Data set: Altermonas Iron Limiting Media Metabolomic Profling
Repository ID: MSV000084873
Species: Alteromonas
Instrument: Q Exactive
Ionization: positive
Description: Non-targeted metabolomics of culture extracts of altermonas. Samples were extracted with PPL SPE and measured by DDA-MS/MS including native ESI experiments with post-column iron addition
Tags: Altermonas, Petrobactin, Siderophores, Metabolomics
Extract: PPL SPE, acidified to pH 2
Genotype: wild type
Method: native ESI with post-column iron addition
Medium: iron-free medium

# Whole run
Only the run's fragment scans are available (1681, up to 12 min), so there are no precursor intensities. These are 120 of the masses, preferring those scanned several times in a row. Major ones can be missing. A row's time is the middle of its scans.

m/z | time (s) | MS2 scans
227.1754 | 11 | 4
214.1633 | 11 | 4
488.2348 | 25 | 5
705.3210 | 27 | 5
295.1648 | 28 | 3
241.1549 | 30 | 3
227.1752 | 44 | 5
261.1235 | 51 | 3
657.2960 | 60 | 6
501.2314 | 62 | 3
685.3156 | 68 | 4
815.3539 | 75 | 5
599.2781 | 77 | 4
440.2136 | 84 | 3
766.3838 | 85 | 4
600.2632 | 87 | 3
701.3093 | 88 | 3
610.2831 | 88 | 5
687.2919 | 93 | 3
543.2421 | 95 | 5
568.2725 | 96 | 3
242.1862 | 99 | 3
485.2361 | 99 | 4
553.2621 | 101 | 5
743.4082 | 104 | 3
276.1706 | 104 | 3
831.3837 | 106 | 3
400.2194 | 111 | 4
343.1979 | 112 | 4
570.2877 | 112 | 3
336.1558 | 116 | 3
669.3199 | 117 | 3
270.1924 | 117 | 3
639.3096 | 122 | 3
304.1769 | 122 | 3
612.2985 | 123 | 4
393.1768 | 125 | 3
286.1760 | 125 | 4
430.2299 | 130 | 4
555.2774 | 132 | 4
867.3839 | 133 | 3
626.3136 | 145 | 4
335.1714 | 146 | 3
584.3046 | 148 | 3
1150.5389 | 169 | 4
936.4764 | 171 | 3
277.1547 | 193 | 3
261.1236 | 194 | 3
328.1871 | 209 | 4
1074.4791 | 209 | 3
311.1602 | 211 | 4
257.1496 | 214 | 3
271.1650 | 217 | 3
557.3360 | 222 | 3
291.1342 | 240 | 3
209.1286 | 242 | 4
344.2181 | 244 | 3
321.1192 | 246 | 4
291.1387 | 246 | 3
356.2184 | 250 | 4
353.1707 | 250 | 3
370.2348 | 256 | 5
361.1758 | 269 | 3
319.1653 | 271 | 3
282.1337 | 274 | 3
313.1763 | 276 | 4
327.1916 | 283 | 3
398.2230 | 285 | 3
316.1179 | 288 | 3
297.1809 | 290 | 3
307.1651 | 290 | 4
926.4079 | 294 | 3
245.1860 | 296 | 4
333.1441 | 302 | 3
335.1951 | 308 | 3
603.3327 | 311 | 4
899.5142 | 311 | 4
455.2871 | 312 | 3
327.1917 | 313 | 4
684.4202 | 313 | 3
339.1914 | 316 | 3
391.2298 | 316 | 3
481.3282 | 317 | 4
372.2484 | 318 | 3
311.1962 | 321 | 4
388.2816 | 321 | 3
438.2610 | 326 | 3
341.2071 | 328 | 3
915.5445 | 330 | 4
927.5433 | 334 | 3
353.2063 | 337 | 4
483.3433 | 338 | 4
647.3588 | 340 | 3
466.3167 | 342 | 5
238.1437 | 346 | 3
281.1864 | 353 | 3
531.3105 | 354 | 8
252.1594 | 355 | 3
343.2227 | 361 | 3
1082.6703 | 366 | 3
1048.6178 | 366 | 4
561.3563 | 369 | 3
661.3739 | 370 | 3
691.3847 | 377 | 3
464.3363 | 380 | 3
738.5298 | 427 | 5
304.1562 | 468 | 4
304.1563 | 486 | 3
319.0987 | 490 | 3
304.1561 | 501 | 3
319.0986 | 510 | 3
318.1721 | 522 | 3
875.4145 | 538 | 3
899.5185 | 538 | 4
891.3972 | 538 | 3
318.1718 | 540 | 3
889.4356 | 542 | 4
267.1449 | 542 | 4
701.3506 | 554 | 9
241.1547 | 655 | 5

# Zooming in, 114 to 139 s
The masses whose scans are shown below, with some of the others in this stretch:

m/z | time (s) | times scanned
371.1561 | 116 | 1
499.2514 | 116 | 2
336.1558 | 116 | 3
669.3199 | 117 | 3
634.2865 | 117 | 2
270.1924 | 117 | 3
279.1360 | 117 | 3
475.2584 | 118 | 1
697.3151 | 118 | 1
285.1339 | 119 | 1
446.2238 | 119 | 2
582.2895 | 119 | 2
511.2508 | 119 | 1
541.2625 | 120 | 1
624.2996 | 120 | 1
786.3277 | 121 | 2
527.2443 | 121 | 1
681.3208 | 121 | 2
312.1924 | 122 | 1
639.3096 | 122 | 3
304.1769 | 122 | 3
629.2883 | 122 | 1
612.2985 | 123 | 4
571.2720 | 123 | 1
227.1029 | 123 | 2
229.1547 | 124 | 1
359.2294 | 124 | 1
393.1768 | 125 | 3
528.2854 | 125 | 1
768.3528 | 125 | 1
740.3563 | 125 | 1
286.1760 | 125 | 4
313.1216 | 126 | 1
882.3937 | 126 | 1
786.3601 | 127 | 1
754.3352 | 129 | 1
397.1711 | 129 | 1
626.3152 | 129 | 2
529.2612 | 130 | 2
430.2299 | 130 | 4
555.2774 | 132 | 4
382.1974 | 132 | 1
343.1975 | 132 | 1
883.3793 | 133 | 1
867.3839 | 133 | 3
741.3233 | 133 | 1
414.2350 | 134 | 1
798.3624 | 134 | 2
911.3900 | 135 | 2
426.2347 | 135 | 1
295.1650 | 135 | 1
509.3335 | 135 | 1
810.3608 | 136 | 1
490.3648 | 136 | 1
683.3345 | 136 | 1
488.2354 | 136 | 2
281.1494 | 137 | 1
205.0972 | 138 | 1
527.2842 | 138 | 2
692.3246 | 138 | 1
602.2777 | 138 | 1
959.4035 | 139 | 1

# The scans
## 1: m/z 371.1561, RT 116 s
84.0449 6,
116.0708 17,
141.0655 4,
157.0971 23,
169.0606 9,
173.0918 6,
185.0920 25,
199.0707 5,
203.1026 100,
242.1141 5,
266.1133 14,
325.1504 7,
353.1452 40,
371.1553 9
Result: C15H23N4O7+; most likely C15H22N4O7 as [M+H]+. No structure assigned. Class: Polypeptides.
Peak formulas, by exact mass:
- 371.1553 = precursor
- 353.1452 = C15H21N4O6+ (H2O lost)
- 325.1504 = C14H21N4O5+ (CH2O2 lost)
- 266.1133 = C12H16N3O4+
- 242.1141 = C10H16N3O4+
- 203.1026 = C8H15N2O4+
- 199.0707 = C8H11N2O4+
- 185.0920 = C8H13N2O3+
- 173.0918 = C7H13N2O3+
- 169.0606 = C7H9N2O3+
- 157.0971 = C7H13N2O2+
- 141.0655 = C6H9N2O2+
- 116.0708 = C5H10NO2+
- 84.0449 = C4H6NO+
Possible structures for C15H22N4O7 [M+H]+ (probability):
- 21% O=C1CCC(C(=O)NCC(=O)N2CCCC2C(=O)NC(CO)C(=O)O)N1 (in silico)
- 79% other

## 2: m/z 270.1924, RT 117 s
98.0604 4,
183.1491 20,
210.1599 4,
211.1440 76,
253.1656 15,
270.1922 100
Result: Composition C12H24N5O2+; not identified further.
Peak formulas, by exact mass:
- 270.1922 = precursor
- 253.1656 = C12H21N4O2+ (NH3 lost)
- 211.1440 = C11H19N2O2+ (CH5N3 lost)
- 210.1599 = C11H20N3O+ (CH4N2O lost)
- 183.1491 = C10H19N2O+ (C2H5N3O lost)
- 98.0604 = C5H8NO+

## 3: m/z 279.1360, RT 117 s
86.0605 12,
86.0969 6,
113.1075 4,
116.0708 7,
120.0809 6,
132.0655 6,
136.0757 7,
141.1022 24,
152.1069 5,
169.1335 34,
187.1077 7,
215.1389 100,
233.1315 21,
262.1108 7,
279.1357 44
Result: C11H23N2O4S+; most likely C11H22N2O4S as [M+H]+. No structure assigned. Class: Carboxylic acids and derivatives.
Peak formulas, by exact mass:
- 279.1357 = precursor
- 262.1108 = C11H20NO4S+ (NH3 lost)
- 233.1315 = C10H21N2O2S+ (CH2O2 lost)
- 215.1389 = C10H19N2O3+ (CH4OS lost)
- 187.1077 = C8H15N2O3+ (C3H8OS lost)
- 169.1335 = C9H17N2O+
- 152.1069 = C9H14NO+
- 141.1022 = C7H13N2O+
- 136.0757 = C8H10NO+
- 132.0655 = C5H10NO3+
- 120.0809 = C8H10N+
- 116.0708 = C5H10NO2+
- 113.1075 = C6H13N2+
- 86.0969 = C5H12N+
- 86.0605 = C4H8NO+

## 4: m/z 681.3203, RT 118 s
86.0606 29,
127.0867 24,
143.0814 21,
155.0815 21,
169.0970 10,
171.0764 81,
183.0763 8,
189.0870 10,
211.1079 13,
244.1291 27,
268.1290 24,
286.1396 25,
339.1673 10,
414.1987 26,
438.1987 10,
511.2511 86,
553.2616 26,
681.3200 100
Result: C29H45N8O11+; most likely C29H44N8O11 as [M+H]+. No structure assigned.
Peak formulas, by exact mass:
- 681.3200 = precursor
- 268.1290 = C12H18N3O4+
- 244.1291 = C10H18N3O4+
- 211.1079 = C10H15N2O3+
- 189.0870 = C7H13N2O4+
- 183.0763 = C8H11N2O3+
- 171.0764 = C7H11N2O3+
- 169.0970 = C8H13N2O2+
- 155.0815 = C7H11N2O2+
- 143.0814 = C6H11N2O2+
- 127.0867 = C6H11N2O+
- 86.0606 = C4H8NO+

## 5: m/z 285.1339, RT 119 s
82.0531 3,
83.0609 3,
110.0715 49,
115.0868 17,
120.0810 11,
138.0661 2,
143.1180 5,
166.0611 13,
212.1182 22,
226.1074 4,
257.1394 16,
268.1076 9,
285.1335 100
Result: [M+H]+ of C15H16N4O2; a weak lead is CYCLO(-HIS-PHE), O=C1NC(Cc2cnc[nH]2)C(=O)NC1Cc1ccccc1 or something close to it. Class: Carboxylic acids and derivatives.
Peak formulas, by exact mass:
- 285.1335 = precursor
- 268.1076 = C15H14N3O2+ (NH3 lost)
- 257.1394 = C14H17N4O+ (CO lost)
- 212.1182 = C13H14N3+ (C2H3NO2 lost)
- 166.0611 = C7H8N3O2+
- 138.0661 = C6H8N3O+
- 120.0810 = C8H10N+
- 115.0868 = C5H11N2O+
- 110.0715 = C5H8N3+
- 83.0609 = C4H7N2+

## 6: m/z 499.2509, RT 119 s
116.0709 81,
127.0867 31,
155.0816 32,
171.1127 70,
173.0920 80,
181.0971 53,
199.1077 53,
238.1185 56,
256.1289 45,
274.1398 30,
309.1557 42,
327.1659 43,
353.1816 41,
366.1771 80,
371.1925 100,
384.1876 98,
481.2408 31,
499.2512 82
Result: C21H35N6O8+; most likely C21H34N6O8 as [M+H]+. No structure assigned.
Peak formulas, by exact mass:
- 499.2512 = precursor
- 481.2408 = C21H33N6O7+ (H2O lost)
- 384.1876 = C16H26N5O6+
- 371.1925 = C16H27N4O6+
- 366.1771 = C16H24N5O5+
- 353.1816 = C16H25N4O5+
- 327.1659 = C14H23N4O5+
- 274.1398 = C11H20N3O5+
- 256.1289 = C11H18N3O4+
- 238.1185 = C11H16N3O3+
- 199.1077 = C9H15N2O3+
- 181.0971 = C9H13N2O2+
- 173.0920 = C7H13N2O3+
- 171.1127 = C8H15N2O2+
- 155.0816 = C7H11N2O2+
- 127.0867 = C6H11N2O+
- 116.0709 = C5H10NO2+

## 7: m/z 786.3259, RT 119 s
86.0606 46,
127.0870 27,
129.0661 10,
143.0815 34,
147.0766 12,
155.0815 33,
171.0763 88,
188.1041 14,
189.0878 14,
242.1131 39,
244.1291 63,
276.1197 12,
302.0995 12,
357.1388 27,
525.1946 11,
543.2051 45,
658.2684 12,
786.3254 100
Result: Ion formula probably C34H49N7NaO13+. This ion alone may not settle the call.
Peak formulas, by exact mass:
- 786.3254 = precursor
- 171.0763 = C7H11N2O3+
- 155.0815 = C7H11N2O2+
- 147.0766 = C5H11N2O3+
- 143.0815 = C6H11N2O2+
- 129.0661 = C5H9N2O2+
- 127.0870 = C6H11N2O+
- 86.0606 = C4H8NO+

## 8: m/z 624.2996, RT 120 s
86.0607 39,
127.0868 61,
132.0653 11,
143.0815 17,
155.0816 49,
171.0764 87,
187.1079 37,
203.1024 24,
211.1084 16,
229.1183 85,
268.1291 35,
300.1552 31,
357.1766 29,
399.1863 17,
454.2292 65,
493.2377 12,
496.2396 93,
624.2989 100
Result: C27H42N7O10+; most likely C27H41N7O10 as [M+H]+. No structure assigned.
Peak formulas, by exact mass:
- 624.2989 = precursor
- 496.2396 = C22H34N5O8+
- 493.2377 = C19H35N5O10+•
- 454.2292 = C20H32N5O7+
- 399.1863 = C17H27N4O7+
- 229.1183 = C10H17N2O4+
- 211.1084 = C10H15N2O3+
- 203.1024 = C8H15N2O4+
- 187.1079 = C8H15N2O3+
- 171.0764 = C7H11N2O3+
- 155.0816 = C7H11N2O2+
- 143.0815 = C6H11N2O2+
- 132.0653 = C5H10NO3+
- 127.0868 = C6H11N2O+
- 86.0607 = C4H8NO+

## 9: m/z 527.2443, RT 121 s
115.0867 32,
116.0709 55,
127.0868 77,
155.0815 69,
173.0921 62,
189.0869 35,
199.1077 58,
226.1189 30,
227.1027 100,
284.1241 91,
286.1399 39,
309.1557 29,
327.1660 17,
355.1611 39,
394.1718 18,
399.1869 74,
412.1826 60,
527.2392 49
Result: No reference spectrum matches. Tentative formulas, best first: C21H39N2O13+, score 0.42. Small ions: 173.0921 C7H13N2O3+, 127.0868 C6H11N2O+, 116.0709 C5H10NO2+, 115.0867 C5H11N2O+.

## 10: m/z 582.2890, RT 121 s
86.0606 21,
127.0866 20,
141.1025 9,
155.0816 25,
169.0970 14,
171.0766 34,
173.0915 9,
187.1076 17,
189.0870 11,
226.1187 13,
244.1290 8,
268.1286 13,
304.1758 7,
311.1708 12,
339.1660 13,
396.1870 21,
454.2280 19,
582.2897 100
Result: C25H40N7O9+; most likely C25H39N7O9 as [M+H]+. No structure assigned. Class: Polypeptides.
Peak formulas, by exact mass:
- 582.2897 = precursor
- 396.1870 = C17H26N5O6+
- 268.1286 = C12H18N3O4+
- 244.1290 = C10H18N3O4+
- 226.1187 = C10H16N3O3+
- 189.0870 = C7H13N2O4+
- 187.1076 = C8H15N2O3+
- 173.0915 = C7H13N2O3+
- 171.0766 = C7H11N2O3+
- 169.0970 = C8H13N2O2+
- 155.0816 = C7H11N2O2+
- 141.1025 = C7H13N2O+
- 127.0866 = C6H11N2O+
- 86.0606 = C4H8NO+

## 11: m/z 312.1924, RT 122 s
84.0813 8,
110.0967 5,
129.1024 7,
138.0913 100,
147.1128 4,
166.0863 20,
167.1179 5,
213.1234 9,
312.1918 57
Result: Ion formula probably C15H26N3O4+.
Peak formulas, by exact mass:
- 312.1918 = precursor
- 213.1234 = C10H17N2O3+ (C5H9NO lost)
- 167.1179 = C9H15N2O+
- 166.0863 = C9H12NO2+
- 147.1128 = C6H15N2O2+
- 138.0913 = C8H12NO+
- 129.1024 = C6H13N2O+
- 110.0967 = C7H12N+
- 84.0813 = C5H10N+
Possible structures for C15H25N3O4 [M+H]+ (probability):
- 12% NCCCCC(NC(=O)C1CCCN1C(=O)C1CC1)C(=O)O (in silico)
- 88% other

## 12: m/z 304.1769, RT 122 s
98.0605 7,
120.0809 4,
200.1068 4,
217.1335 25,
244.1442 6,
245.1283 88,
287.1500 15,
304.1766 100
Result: Composition C15H22N5O2+; not identified further. Class: Carboxylic acids and derivatives.
Peak formulas, by exact mass:
- 304.1766 = precursor
- 287.1500 = C15H19N4O2+ (NH3 lost)
- 245.1283 = C14H17N2O2+ (CH5N3 lost)
- 244.1442 = C14H18N3O+ (CH4N2O lost)
- 217.1335 = C13H17N2O+ (C2H5N3O lost)
- 200.1068 = C13H14NO+
- 120.0809 = C8H10N+
- 98.0605 = C5H8NO+

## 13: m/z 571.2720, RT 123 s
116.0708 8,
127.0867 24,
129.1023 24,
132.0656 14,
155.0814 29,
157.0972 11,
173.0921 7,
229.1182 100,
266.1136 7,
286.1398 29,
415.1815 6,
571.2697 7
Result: C24H39N6O10+; most likely C24H38N6O10 as [M+H]+. No structure assigned. Class: Polypeptides.
Peak formulas, by exact mass:
- 571.2697 = precursor
- 415.1815 = C17H27N4O8+
- 286.1398 = C12H20N3O5+
- 266.1136 = C12H16N3O4+
- 229.1182 = C10H17N2O4+
- 173.0921 = C7H13N2O3+
- 157.0972 = C7H13N2O2+
- 155.0814 = C7H11N2O2+
- 132.0656 = C5H10NO3+
- 129.1023 = C6H13N2O+
- 127.0867 = C6H11N2O+
- 116.0708 = C5H10NO2+

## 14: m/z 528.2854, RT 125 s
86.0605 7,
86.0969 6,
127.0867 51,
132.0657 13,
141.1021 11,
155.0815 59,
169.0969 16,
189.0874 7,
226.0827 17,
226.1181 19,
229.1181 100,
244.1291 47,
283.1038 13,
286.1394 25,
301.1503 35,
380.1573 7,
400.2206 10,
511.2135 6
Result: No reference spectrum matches. No confident formula. Small ions: 132.0657 C5H10NO3+, 86.0969 C5H12N+, 86.0605 C4H8NO+.

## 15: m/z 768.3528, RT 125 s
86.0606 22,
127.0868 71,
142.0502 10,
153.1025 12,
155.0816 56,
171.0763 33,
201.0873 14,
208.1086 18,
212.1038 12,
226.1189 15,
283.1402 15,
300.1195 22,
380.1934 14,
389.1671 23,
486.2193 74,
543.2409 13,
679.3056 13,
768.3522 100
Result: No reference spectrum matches. No confident formula. Small ions: 171.0763 C7H11N2O3+, 155.0816 C7H11N2O2+, 153.1025 C8H13N2O+, 142.0502 C6H8NO3+, 127.0868 C6H11N2O+, 86.0606 C4H8NO+.

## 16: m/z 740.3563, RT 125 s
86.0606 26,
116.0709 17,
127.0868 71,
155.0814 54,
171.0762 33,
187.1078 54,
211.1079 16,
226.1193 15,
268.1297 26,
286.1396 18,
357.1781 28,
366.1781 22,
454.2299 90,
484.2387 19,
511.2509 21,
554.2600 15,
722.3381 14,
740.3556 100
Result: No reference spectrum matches. Tentative formulas, best first: C30H54N5O16+, score 0.10. Small ions: 171.0762 C7H11N2O3+, 127.0868 C6H11N2O+, 116.0709 C5H10NO2+, 86.0606 C4H8NO+.

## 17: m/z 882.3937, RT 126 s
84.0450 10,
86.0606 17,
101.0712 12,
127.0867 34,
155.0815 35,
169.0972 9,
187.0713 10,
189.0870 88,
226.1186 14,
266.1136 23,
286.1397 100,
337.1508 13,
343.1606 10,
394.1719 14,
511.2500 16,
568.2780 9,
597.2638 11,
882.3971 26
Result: Ion formula probably C36H56N11O15+.
Peak formulas, by exact mass:
- 882.3971 = precursor
- 226.1186 = C10H16N3O3+
- 189.0870 = C7H13N2O4+
- 187.0713 = C7H11N2O4+
- 169.0972 = C8H13N2O2+
- 155.0815 = C7H11N2O2+
- 127.0867 = C6H11N2O+
- 101.0712 = C4H9N2O+
- 86.0606 = C4H8NO+
- 84.0450 = C4H6NO+

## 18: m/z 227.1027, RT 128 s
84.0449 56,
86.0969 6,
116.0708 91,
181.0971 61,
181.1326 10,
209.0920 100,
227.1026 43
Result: C10H15N2O4+; most likely C10H14N2O4 as [M+H]+. No structure assigned. Class: Carboxylic acids and derivatives.
Peak formulas, by exact mass:
- 227.1026 = precursor
- 209.0920 = C10H13N2O3+ (H2O lost)
- 181.0971 = C9H13N2O2+ (CH2O2 lost)
- 116.0708 = C5H10NO2+
- 86.0969 = C5H12N+
- 84.0449 = C4H6NO+
Possible structures for C10H14N2O4 [M+H]+ (probability):
- 36% PyroGlu-Pro, O=C1CCC(C(=O)N2CCCC2C(=O)O)N1
- 5% CC1=NC(C(=O)N2CCCC2C(=O)O)CO1
- 3% Cyclo(Pro-Glu), O=C(O)CCC1NC(=O)C2CCCN2C1=O
- 56% other

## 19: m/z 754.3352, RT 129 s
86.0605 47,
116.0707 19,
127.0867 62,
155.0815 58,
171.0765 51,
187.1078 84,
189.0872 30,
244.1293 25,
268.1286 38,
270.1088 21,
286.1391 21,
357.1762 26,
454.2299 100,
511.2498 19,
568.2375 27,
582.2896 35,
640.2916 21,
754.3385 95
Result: Formula C30H51N5O17 ([M+H]+), rings plus double bonds: 8. No structure assigned.
Peak formulas, by exact mass:
- 754.3385 = precursor
- 511.2498 = C21H39N2O12+
- 286.1391 = C12H20N3O5+
- 270.1088 = C11H16N3O5+
- 268.1286 = C12H18N3O4+
- 244.1293 = C10H18N3O4+
- 189.0872 = C7H13N2O4+
- 187.1078 = C8H15N2O3+
- 171.0765 = C7H11N2O3+
- 155.0815 = C7H11N2O2+
- 127.0867 = C6H11N2O+
- 116.0707 = C5H10NO2+
- 86.0605 = C4H8NO+

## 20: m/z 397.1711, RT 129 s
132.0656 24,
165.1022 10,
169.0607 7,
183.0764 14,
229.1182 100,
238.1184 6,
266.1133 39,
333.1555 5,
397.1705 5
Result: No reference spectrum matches. Tentative formulas, best first: C17H25N4O7+, score 0.39. Small ions: 169.0607 C7H9N2O3+, 132.0656 C5H10NO3+.

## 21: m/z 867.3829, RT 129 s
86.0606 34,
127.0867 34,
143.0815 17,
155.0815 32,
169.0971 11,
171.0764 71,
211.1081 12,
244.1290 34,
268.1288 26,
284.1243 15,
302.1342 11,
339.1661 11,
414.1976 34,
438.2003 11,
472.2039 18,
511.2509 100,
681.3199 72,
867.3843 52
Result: Ion formula probably C36H55N10O15+.
Peak formulas, by exact mass:
- 867.3843 = precursor
- 302.1342 = C12H20N3O6+
- 268.1288 = C12H18N3O4+
- 244.1290 = C10H18N3O4+
- 211.1081 = C10H15N2O3+
- 171.0764 = C7H11N2O3+
- 169.0971 = C8H13N2O2+
- 155.0815 = C7H11N2O2+
- 143.0815 = C6H11N2O2+
- 127.0867 = C6H11N2O+
- 86.0606 = C4H8NO+

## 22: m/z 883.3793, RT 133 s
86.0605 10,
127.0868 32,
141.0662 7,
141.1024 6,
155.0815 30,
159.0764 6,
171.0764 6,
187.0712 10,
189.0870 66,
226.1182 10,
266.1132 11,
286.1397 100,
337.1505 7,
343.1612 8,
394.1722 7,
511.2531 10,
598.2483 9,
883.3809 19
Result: C36H55N10O16+; most likely C36H54N10O16 as [M+H]+. No structure assigned.
Peak formulas, by exact mass:
- 883.3809 = precursor
- 266.1132 = C12H16N3O4+
- 226.1182 = C10H16N3O3+
- 189.0870 = C7H13N2O4+
- 187.0712 = C7H11N2O4+
- 171.0764 = C7H11N2O3+
- 159.0764 = C6H11N2O3+
- 155.0815 = C7H11N2O2+
- 141.1024 = C7H13N2O+
- 141.0662 = C6H9N2O2+
- 127.0868 = C6H11N2O+
- 86.0605 = C4H8NO+

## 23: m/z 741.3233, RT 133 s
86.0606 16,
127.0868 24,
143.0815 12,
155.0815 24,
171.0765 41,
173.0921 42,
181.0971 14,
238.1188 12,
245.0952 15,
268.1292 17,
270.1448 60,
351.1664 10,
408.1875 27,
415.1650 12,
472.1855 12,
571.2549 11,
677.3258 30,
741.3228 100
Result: Ion formula probably C31H49N8O11S+.
Peak formulas, by exact mass:
- 741.3228 = precursor
- 238.1188 = C11H16N3O3+
- 173.0921 = C7H13N2O3+
- 171.0765 = C7H11N2O3+
- 155.0815 = C7H11N2O2+
- 143.0815 = C6H11N2O2+
- 127.0868 = C6H11N2O+
- 86.0606 = C4H8NO+

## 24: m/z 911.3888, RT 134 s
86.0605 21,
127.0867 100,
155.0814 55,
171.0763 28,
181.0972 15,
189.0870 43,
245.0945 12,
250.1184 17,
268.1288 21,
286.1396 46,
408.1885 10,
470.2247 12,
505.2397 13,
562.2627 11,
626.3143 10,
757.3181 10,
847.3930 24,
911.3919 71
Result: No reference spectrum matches. No confident formula. Small ions: 171.0763 C7H11N2O3+, 127.0867 C6H11N2O+, 86.0605 C4H8NO+.

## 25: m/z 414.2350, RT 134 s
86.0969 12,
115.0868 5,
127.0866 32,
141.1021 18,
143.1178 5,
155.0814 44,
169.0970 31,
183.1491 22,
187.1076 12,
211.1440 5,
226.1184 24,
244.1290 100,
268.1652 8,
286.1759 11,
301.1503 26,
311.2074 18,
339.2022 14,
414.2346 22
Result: C18H32N5O6+; most likely C18H31N5O6 as [M+H]+. No structure assigned. Class: Polypeptides.
Peak formulas, by exact mass:
- 414.2346 = precursor
- 339.2022 = C16H27N4O4+ (C2H5NO2 lost)
- 311.2074 = C15H27N4O3+
- 301.1503 = C12H21N4O5+
- 286.1759 = C13H24N3O4+
- 268.1652 = C13H22N3O3+
- 244.1290 = C10H18N3O4+
- 226.1184 = C10H16N3O3+
- 211.1440 = C11H19N2O2+
- 187.1076 = C8H15N2O3+
- 183.1491 = C10H19N2O+
- 169.0970 = C8H13N2O2+
- 155.0814 = C7H11N2O2+
- 143.1178 = C7H15N2O+
- 141.1021 = C7H13N2O+
- 127.0866 = C6H11N2O+
- 115.0868 = C5H11N2O+
- 86.0969 = C5H12N+

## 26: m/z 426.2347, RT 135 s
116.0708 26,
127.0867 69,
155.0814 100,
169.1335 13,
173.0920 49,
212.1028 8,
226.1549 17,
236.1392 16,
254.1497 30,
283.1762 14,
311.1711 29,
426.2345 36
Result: Likely CC(C)C(NC(=O)C1CCCN1C(=O)CN)C(=O)NCC(=O)N1CCCC1C(=O)O or a close isomer (C19H31N5O6, [M+H]+). Class: Polypeptides.
Peak formulas, by exact mass:
- 426.2345 = precursor
- 311.1711 = C14H23N4O4+
- 283.1762 = C13H23N4O3+
- 254.1497 = C12H20N3O3+
- 236.1392 = C12H18N3O2+
- 226.1549 = C11H20N3O2+
- 212.1028 = C9H14N3O3+
- 173.0920 = C7H13N2O3+
- 169.1335 = C9H17N2O+
- 155.0814 = C7H11N2O2+
- 127.0867 = C6H11N2O+
- 116.0708 = C5H10NO2+

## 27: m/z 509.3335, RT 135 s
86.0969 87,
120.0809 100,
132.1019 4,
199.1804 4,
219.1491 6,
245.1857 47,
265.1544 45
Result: [M+NH4]+ of C26H41N3O6; a weak lead is CCCCC(NC(=O)C(CC(C)C)NC(=O)C(Cc1ccccc1)NC(=O)OC(C)(C)C)C(=O)O or something close to it.
Peak formulas, by exact mass:
- 265.1544 = C14H21N2O3+
- 245.1857 = C12H25N2O3+
- 219.1491 = C13H19N2O+
- 199.1804 = C11H23N2O+
- 132.1019 = C6H14NO2+
- 120.0809 = C8H10N+
- 86.0969 = C5H12N+

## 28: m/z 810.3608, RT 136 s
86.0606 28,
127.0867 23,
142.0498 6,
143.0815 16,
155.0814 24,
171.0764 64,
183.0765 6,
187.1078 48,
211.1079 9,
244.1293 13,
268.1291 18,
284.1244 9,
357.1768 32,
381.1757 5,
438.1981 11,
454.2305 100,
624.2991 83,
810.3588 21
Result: C34H52N9O14+; most likely C34H51N9O14 as [M+H]+. No structure assigned.
Peak formulas, by exact mass:
- 810.3588 = precursor
- 211.1079 = C10H15N2O3+
- 187.1078 = C8H15N2O3+
- 183.0765 = C8H11N2O3+
- 171.0764 = C7H11N2O3+
- 155.0814 = C7H11N2O2+
- 143.0815 = C6H11N2O2+
- 142.0498 = C6H8NO3+
- 127.0867 = C6H11N2O+
- 86.0606 = C4H8NO+
Possible structures for C34H51N9O14 [M+H]+ (probability):
- 14% CC(NC(=O)C1CCCN1C(=O)CNC(=O)C1CC(O)CN1C(=O)C1CCCN1C(=O)CNC(=O)C1CC(O)CN1C(=O)C(CCC(=O)O)NC(=O)CN)C(=O)O (in silico)
- 86% other

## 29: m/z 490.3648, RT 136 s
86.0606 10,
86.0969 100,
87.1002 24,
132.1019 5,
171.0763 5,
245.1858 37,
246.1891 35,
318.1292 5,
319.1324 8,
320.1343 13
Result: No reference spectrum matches. No confident formula. Small ions: 86.0969 C5H12N+, 86.0606 C4H8NO+.

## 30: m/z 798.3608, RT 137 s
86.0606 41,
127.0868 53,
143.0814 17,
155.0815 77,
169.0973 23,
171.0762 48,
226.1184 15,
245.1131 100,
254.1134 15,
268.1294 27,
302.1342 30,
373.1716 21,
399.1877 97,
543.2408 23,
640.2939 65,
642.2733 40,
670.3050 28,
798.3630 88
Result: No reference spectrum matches. No confident formula. Small ions: 171.0762 C7H11N2O3+, 143.0814 C6H11N2O2+, 127.0868 C6H11N2O+, 86.0606 C4H8NO+.

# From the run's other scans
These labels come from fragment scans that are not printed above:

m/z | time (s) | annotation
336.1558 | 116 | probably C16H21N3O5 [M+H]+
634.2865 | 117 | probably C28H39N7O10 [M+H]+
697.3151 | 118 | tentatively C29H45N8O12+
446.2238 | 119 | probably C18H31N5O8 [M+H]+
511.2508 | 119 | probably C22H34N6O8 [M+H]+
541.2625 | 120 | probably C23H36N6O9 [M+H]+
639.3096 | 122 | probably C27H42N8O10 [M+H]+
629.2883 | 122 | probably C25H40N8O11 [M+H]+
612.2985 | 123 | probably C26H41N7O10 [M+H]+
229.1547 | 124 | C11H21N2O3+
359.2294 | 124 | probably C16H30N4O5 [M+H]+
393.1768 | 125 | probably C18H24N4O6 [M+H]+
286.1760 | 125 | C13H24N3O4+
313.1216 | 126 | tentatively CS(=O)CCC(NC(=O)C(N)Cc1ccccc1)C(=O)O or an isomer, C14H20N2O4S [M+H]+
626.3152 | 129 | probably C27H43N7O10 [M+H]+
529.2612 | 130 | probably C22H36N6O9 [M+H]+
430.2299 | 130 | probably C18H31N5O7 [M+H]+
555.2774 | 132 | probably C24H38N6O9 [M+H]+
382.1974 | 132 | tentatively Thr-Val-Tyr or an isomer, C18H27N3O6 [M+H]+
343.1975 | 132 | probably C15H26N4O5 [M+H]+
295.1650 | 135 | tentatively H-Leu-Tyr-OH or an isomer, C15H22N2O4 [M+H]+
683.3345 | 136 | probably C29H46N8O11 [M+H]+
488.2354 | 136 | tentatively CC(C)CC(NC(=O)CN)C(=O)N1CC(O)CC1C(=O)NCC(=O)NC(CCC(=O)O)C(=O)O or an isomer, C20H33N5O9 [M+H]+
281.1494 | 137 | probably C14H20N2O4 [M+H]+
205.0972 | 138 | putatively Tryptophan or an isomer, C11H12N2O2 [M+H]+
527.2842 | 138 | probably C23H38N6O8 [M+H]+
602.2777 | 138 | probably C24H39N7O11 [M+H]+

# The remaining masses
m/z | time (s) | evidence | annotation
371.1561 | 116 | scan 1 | probably C15H22N4O7 [M+H]+
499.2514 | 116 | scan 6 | probably C21H34N6O8 [M+H]+
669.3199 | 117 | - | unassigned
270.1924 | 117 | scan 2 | C12H24N5O2+
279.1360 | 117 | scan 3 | probably C11H22N2O4S [M+H]+
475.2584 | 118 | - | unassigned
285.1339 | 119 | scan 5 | tentatively CYCLO(-HIS-PHE) or an isomer, C15H16N4O2 [M+H]+
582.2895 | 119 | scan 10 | probably C25H39N7O9 [M+H]+
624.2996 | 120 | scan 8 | probably C27H41N7O10 [M+H]+
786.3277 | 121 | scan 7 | tentatively C34H49N7NaO13+
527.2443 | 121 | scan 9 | unassigned
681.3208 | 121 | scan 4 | probably C29H44N8O11 [M+H]+
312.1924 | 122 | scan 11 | tentatively C15H26N3O4+
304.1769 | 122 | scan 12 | C15H22N5O2+
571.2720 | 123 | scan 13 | probably C24H38N6O10 [M+H]+
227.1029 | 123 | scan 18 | probably C10H14N2O4 [M+H]+
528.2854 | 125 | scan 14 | unassigned
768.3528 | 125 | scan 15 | unassigned
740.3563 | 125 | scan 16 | unassigned
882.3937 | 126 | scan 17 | tentatively C36H56N11O15+
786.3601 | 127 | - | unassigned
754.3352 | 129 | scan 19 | probably C30H51N5O17 [M+H]+
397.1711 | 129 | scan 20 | unassigned
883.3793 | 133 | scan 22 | probably C36H54N10O16 [M+H]+
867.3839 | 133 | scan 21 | tentatively C36H55N10O15+
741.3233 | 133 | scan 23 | tentatively C31H49N8O11S+
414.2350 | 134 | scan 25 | probably C18H31N5O6 [M+H]+
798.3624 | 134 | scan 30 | unassigned
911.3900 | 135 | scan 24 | unassigned
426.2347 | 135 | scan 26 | likely CC(C)C(NC(=O)C1CCCN1C(=O)CN)C(=O)NCC(=O)N1CCCC1C(=O)O or an isomer, C19H31N5O6 [M+H]+
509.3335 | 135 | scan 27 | tentatively CCCCC(NC(=O)C(CC(C)C)NC(=O)C(Cc1ccccc1)NC(=O)OC(C)(C)C)C(=O)O or an isomer, C26H41N3O6 [M+NH4]+
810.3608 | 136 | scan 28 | probably C34H51N9O14 [M+H]+
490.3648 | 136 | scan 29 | unassigned
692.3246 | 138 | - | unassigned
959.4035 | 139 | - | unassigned